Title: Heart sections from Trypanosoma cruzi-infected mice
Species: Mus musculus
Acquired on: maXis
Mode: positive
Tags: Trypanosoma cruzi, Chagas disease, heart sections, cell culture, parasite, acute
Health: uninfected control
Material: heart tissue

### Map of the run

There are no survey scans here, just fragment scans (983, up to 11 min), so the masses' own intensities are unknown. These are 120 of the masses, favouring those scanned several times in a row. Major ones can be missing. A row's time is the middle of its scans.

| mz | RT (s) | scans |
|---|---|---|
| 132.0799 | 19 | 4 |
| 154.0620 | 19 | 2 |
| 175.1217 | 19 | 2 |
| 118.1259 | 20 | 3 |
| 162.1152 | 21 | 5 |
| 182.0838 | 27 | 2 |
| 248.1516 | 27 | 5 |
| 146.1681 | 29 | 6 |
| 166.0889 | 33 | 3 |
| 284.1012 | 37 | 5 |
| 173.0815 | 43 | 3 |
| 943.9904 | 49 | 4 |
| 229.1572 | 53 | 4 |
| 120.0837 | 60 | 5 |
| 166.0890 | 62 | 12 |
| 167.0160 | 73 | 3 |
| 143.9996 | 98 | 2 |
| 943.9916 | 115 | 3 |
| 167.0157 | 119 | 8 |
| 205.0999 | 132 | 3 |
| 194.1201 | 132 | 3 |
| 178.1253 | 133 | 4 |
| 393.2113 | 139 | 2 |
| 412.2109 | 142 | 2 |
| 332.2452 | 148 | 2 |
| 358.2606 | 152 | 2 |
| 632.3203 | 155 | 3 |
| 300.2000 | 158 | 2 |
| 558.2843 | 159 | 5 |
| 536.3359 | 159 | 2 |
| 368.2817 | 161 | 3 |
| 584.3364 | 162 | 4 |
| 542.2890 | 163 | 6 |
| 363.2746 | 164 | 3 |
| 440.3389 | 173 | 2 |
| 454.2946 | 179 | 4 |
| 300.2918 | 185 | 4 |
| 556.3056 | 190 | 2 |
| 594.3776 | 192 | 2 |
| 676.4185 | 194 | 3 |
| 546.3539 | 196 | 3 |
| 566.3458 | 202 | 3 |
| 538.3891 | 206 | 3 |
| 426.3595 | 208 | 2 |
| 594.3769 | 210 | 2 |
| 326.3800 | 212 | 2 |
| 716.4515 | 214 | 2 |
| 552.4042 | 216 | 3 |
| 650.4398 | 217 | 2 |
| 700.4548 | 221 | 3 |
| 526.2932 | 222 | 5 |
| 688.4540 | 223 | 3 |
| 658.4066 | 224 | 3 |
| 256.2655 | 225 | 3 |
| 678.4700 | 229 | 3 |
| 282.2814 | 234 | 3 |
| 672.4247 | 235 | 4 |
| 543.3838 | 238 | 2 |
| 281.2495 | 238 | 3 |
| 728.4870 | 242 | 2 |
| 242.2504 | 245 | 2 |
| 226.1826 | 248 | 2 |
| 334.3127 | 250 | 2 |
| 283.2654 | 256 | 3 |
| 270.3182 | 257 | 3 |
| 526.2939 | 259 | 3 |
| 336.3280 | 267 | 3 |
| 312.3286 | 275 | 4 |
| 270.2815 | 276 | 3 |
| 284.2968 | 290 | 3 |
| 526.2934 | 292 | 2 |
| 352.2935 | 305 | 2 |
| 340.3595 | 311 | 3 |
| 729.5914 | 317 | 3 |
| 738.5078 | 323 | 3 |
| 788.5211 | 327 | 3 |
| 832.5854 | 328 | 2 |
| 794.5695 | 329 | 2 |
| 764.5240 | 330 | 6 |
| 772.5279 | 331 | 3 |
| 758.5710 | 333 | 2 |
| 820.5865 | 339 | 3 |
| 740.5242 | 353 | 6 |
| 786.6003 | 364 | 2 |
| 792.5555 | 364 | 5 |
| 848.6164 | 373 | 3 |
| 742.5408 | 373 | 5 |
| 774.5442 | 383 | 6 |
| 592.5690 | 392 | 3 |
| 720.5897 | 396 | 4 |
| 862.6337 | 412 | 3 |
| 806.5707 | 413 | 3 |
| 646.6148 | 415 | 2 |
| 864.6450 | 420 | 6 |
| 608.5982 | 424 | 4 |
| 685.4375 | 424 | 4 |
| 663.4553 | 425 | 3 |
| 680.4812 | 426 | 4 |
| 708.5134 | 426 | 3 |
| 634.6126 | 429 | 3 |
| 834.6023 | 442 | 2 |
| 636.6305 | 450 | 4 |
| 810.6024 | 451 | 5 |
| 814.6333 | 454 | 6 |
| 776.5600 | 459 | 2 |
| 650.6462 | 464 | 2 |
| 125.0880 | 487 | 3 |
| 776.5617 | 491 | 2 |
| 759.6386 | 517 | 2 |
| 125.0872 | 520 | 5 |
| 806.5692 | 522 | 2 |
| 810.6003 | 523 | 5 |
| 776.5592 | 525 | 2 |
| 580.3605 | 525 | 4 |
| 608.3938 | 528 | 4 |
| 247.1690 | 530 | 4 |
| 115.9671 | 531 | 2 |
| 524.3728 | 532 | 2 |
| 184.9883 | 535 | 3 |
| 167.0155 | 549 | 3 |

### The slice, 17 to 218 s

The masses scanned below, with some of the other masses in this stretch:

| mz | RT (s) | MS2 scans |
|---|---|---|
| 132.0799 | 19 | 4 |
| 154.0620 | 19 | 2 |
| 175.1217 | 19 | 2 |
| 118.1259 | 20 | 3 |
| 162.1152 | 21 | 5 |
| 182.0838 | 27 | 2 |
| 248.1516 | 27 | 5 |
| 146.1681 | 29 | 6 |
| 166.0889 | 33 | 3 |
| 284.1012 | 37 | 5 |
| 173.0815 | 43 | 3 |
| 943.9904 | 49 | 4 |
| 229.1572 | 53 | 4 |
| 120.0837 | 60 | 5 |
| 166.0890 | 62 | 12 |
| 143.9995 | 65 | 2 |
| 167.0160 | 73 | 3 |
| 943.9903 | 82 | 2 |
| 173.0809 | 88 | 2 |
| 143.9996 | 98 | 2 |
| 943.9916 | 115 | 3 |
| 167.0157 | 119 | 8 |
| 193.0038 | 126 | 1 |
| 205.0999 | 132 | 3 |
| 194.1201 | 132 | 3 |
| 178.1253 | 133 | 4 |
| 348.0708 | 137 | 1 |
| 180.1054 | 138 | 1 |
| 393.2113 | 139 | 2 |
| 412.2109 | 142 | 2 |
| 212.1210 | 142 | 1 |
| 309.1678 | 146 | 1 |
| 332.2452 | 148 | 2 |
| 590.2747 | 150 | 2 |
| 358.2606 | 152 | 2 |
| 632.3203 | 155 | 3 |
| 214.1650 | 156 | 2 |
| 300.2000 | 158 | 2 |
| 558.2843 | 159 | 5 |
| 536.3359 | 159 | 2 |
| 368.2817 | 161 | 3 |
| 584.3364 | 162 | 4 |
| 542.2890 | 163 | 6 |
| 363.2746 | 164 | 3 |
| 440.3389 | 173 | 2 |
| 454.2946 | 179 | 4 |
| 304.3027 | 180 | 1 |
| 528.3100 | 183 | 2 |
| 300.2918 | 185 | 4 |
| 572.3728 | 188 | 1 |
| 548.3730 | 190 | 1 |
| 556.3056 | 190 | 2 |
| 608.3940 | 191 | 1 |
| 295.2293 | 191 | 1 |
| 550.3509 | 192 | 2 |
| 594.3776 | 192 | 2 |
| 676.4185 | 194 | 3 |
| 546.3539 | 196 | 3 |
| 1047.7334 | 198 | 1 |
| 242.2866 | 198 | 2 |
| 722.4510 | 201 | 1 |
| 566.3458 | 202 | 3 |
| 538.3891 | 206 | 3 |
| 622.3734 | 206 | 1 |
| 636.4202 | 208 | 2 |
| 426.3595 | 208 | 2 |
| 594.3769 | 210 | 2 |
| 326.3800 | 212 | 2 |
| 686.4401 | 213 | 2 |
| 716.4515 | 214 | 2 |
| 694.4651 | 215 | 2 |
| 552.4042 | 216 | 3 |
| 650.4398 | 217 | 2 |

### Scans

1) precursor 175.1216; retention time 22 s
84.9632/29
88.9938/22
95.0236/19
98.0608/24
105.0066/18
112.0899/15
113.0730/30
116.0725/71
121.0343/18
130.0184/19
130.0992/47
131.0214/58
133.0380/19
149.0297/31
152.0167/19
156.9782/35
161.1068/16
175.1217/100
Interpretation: Precursor loses CH3NO to 130.0992. Low-mass fragments fit 116.0725 C5H10NO2+.

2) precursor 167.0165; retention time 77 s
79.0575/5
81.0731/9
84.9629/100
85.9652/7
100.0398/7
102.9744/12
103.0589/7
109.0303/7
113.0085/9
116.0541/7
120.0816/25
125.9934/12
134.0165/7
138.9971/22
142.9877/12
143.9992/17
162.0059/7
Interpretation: Likely inorganic or metal-containing ion. This scan alone may not settle the call. Estimated probability 0.69.

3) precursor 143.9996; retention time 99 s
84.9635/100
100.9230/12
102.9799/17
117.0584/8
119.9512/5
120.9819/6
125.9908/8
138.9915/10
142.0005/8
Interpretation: Likely inorganic or metal-containing ion. Estimated probability 0.80.

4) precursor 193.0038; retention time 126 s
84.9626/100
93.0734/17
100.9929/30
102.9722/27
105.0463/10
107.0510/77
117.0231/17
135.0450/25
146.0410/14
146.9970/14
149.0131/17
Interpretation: Precursor loses CO2 to 149.0131, CH2O2 to 146.9970.

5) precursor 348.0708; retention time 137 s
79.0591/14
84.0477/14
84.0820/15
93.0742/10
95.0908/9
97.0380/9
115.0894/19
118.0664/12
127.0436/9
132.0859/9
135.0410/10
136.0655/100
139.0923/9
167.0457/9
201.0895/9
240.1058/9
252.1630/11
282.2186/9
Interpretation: Composition C10H15N5O7P+; not identified further. This scan alone may not settle the call.

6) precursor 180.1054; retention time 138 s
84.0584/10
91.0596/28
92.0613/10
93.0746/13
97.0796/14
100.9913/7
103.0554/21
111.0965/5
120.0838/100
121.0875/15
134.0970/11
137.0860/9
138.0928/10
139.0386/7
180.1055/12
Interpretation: Ranked ion formulas (unconfirmed): C7H18NO2S+, score 0.09. Precursor loses C2H4O2 to 120.0838.

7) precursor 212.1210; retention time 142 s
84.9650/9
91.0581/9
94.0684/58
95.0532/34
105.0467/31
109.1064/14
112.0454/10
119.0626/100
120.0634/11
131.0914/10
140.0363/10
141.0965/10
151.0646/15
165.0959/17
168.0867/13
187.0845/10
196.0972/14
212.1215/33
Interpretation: Best ion formula, uncertain: C10H18N3S+. This scan alone may not settle the call. Much of the strong signal is not assigned to this ion.

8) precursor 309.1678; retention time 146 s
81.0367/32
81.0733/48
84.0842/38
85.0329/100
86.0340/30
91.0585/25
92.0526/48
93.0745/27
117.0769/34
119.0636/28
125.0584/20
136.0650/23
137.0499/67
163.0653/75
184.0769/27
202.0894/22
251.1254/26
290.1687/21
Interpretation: No annotation.

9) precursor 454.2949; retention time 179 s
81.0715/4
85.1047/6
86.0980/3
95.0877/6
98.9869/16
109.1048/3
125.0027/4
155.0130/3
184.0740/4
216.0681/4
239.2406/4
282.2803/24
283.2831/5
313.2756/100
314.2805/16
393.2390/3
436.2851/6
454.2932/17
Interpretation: [M+H]+ of LPE 16:0, C21H44NO7P (rule-based lipid annotation).
Peak formulas, by exact mass:
  81.0715 = C6H9+
  282.2803 = C18H36NO+
  313.2756 = C19H37O3+
  436.2851 = C21H43NO6P+ (H2O lost)
  454.2932 = C21H45NO7P+ precursor

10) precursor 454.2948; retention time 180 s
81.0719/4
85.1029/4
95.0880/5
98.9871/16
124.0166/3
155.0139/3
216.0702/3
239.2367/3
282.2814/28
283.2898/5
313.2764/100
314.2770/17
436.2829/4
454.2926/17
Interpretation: Level 3: LPE 16:0 | C21H44NO7P | [M+H]+.
Peak formulas, by exact mass:
  85.1029 = C6H13+
  282.2814 = C18H36NO+
  313.2764 = C19H37O3+
  454.2926 = C21H45NO7P+ precursor

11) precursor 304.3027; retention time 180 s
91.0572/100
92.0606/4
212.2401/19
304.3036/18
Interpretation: Best ion formula, uncertain: C21H38N+. This scan alone may not settle the call. Much of the strong signal is not assigned to this ion.

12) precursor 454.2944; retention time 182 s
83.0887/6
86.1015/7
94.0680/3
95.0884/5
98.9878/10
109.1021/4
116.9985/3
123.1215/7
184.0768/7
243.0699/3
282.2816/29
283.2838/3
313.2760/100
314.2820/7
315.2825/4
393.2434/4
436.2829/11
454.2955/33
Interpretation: Composition C21H45NO7P+; not identified further. Estimated probability 1.00. Likely class: Glycerophospholipids.
Peak formulas, by exact mass:
  282.2816 = C18H36NO+
  313.2760 = C19H37O3+
  436.2829 = C21H43NO6P+ (H2O lost)
  454.2955 = C21H45NO7P+ precursor

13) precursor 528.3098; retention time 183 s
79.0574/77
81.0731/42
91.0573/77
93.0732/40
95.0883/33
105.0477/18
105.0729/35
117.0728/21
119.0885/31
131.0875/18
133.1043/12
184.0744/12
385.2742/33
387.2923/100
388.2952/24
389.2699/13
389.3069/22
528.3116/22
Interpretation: Best ion formula, uncertain: C27H47NO7P+. This scan alone may not settle the call. Much of the strong signal is not assigned to this ion.

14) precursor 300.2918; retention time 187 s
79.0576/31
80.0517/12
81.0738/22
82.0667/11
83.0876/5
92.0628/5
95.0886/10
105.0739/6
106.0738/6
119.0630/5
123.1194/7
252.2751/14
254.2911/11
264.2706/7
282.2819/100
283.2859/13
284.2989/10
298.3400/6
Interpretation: Composition C18H38NO2+; not identified further. Estimated probability 0.98.
Peak formulas, by exact mass:
  82.0667 = C5H8N+
  264.2706 = C18H34N+ (2 H2O lost)
  282.2819 = C18H36NO+ (H2O lost)

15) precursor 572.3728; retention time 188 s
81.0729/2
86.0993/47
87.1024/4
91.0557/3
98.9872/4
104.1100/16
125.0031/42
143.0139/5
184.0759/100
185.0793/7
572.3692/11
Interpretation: Best ion formula, uncertain: C28H56NNaO7P+. Another ion of the same compound would help confirm this. Estimated probability 0.71.

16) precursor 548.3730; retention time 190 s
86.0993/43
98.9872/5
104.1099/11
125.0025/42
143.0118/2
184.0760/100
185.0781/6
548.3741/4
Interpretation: Composition C28H55NO7P+; not identified further. Estimated probability 0.96. Likely class: Glycerophospholipids. This scan alone may not settle the call.

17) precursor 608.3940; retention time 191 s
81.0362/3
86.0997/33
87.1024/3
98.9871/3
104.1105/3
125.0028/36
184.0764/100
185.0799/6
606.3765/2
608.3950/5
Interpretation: A weak lead: PC 22:1;O, C30H58NO9P, [M+H]+. Estimated probability 0.65.

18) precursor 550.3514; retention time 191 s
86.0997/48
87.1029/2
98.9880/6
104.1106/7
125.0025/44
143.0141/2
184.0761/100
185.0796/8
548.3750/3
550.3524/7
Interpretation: Composition C27H53NO8P+; not identified further. Estimated probability 1.00. Likely class: Glycerophospholipids.

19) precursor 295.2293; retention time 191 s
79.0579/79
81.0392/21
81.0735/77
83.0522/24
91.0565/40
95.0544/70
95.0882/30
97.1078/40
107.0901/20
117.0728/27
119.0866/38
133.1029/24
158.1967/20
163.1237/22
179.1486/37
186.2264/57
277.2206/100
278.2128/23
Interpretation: Best ion formula, uncertain: C18H31O3+. Much of the strong signal is not assigned to this ion.

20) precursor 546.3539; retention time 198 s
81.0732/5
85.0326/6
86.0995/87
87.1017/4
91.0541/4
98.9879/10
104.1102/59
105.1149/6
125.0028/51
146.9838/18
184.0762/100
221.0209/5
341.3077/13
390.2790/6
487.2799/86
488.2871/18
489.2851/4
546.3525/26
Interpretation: Composition C26H54NNaO7P+; not identified further. Estimated probability 1.00. Likely class: Glycerophospholipids.
Peak formulas, by exact mass:
  91.0541 = C7H7+
  146.9838 = C4H4O4P+
  341.3077 = C21H41O3+
  487.2799 = C23H45NaO7P+ (C3H9N lost)

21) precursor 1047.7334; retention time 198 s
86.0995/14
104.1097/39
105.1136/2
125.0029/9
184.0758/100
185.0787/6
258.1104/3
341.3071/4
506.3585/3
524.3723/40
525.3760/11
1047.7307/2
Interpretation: Composition C52H109N2O14P2+; not identified further. Much of the strong signal is not assigned to this ion.

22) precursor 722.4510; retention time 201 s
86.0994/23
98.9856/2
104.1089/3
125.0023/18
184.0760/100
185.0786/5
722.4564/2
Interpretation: Probably PC 28:2;O3, C36H68NO11P, as [M+H]+. Estimated probability 0.70.

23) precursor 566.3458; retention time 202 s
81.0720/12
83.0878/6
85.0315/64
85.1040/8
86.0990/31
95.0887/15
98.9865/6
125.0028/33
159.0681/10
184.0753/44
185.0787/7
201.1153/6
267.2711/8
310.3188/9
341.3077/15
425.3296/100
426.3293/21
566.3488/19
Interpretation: Composition C27H53NO9P+; not identified further. Estimated probability 0.95. Likely class: Glycerophospholipids.
Peak formulas, by exact mass:
  267.2711 = C18H35O+
  341.3077 = C21H41O3+
  425.3296 = C25H45O5+
  566.3488 = C27H53NO9P+ precursor

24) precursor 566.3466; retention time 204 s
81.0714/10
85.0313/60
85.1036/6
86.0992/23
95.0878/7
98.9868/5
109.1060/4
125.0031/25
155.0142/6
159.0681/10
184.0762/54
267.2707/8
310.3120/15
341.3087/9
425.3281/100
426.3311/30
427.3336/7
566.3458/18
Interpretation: Composition C27H53NO9P+; not identified further. Estimated probability 0.95. Likely class: Glycerophospholipids.
Peak formulas, by exact mass:
  81.0714 = C6H9+
  267.2707 = C18H35O+
  310.3120 = C20H40NO+
  425.3281 = C25H45O5+
  566.3458 = C27H53NO9P+ precursor

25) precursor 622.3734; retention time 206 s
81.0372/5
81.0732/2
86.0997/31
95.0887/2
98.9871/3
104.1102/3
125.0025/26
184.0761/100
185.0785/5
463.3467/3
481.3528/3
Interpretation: Likely formula C30H56NO10P ([M+H]+, ion C30H57NO10P+). Estimated probability 0.71. Likely class: Glycerophospholipids.

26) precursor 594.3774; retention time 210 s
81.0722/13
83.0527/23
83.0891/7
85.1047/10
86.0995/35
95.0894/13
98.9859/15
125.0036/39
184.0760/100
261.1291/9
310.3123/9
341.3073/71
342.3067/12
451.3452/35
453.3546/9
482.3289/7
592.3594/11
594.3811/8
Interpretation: Composition C29H57NO9P+; not identified further. Estimated probability 0.94. Likely class: Glycerophospholipids.
Peak formulas, by exact mass:
  98.9859 = H4O4P+
  261.1291 = C19H17O+
  310.3123 = C20H40NO+
  341.3073 = C21H41O3+
  451.3452 = C27H47O5+
  453.3546 = C27H49O5+
  594.3811 = C29H57NO9P+ precursor

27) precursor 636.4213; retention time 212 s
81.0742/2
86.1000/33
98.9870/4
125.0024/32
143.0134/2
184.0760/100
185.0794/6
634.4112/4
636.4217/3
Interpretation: Composition C32H63NO9P+; not identified further. Estimated probability 0.99. Likely class: Glycerophospholipids.

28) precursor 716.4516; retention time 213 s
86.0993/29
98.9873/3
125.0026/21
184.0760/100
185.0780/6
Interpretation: Composition C35H68NNaO10P+; not identified further. Another ion of the same compound would help confirm this. Estimated probability 0.96.

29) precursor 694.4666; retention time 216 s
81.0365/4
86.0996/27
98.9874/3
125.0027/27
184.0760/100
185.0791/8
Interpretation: [M]+ of PC 27:1;O2, C35H69NO10P. Estimated probability 0.92.

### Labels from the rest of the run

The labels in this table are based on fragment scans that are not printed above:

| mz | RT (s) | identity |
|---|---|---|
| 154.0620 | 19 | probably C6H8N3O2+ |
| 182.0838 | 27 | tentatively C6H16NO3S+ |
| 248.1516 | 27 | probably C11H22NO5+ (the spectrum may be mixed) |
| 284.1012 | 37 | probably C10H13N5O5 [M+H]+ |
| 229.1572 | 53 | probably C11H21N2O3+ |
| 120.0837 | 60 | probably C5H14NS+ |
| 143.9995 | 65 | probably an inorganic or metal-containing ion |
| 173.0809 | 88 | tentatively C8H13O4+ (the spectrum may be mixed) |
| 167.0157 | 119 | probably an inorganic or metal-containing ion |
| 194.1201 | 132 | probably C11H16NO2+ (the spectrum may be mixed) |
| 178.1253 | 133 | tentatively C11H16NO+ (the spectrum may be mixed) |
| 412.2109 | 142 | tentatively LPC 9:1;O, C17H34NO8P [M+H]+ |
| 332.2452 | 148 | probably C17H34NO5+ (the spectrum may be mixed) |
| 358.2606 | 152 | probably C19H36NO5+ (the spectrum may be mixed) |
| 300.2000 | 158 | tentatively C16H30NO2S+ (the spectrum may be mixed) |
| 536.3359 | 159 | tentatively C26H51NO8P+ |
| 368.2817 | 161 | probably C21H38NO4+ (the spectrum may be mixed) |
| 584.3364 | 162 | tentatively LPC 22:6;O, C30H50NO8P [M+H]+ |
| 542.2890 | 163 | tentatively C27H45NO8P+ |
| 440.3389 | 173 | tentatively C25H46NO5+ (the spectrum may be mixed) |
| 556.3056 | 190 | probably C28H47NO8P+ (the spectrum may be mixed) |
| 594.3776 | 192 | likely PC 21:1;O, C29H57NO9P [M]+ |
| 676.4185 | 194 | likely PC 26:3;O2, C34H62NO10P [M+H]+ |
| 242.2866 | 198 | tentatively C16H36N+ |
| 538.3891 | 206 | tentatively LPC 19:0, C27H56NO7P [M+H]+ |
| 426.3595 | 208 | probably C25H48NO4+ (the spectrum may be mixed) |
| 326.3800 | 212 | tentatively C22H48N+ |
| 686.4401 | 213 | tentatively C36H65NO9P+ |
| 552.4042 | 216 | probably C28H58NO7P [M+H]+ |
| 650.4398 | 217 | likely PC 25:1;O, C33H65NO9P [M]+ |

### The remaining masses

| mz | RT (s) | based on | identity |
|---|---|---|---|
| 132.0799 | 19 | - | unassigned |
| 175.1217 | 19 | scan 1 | unassigned |
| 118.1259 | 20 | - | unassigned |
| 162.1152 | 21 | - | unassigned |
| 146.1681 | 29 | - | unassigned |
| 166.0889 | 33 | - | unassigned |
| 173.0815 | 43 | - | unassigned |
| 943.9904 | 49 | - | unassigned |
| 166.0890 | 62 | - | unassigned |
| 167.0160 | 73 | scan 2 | probably an inorganic or metal-containing ion |
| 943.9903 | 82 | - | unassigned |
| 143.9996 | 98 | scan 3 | probably an inorganic or metal-containing ion |
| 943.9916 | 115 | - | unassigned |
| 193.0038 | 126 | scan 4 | unassigned |
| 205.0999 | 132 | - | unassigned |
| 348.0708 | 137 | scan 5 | probably C10H15N5O7P+ |
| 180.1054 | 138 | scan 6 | unassigned |
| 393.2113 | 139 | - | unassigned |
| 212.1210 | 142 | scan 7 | tentatively C10H18N3S+ (the spectrum may be mixed) |
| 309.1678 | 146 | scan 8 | unassigned |
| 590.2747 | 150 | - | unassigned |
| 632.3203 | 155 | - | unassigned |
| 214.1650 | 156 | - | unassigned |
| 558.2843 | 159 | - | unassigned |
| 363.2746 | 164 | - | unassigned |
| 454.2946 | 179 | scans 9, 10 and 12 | LPE 16:0, C21H44NO7P [M+H]+ |
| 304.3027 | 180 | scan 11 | tentatively C21H38N+ (the spectrum may be mixed) |
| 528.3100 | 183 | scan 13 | tentatively C27H47NO7P+ (the spectrum may be mixed) |
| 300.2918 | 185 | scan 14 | C18H38NO2+ |
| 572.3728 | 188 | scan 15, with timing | tentatively C28H56NNaO7P+, though it may just be [M+H-2H2O]+ of the molecule that gives 608.3940 (tentatively PC 22:1;O) |
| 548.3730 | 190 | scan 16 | probably C28H55NO7P+ |
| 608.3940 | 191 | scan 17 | tentatively PC 22:1;O, C30H58NO9P [M+H]+ |
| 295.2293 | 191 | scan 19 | tentatively C18H31O3+ (the spectrum may be mixed) |
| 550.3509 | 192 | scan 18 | C27H53NO8P+ |
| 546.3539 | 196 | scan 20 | C26H54NNaO7P+ |
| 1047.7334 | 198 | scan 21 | probably C52H109N2O14P2+ (the spectrum may be mixed) |
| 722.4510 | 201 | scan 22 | likely PC 28:2;O3, C36H68NO11P [M+H]+ |
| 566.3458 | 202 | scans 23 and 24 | C27H53NO9P+ |
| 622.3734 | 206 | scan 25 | probably C30H56NO10P [M+H]+ |
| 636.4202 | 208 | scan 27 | C32H63NO9P+ |
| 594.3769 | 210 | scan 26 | C29H57NO9P+ |
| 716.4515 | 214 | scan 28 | probably C35H68NNaO10P+ |
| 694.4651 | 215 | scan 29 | PC 27:1;O2, C35H69NO10P [M]+ |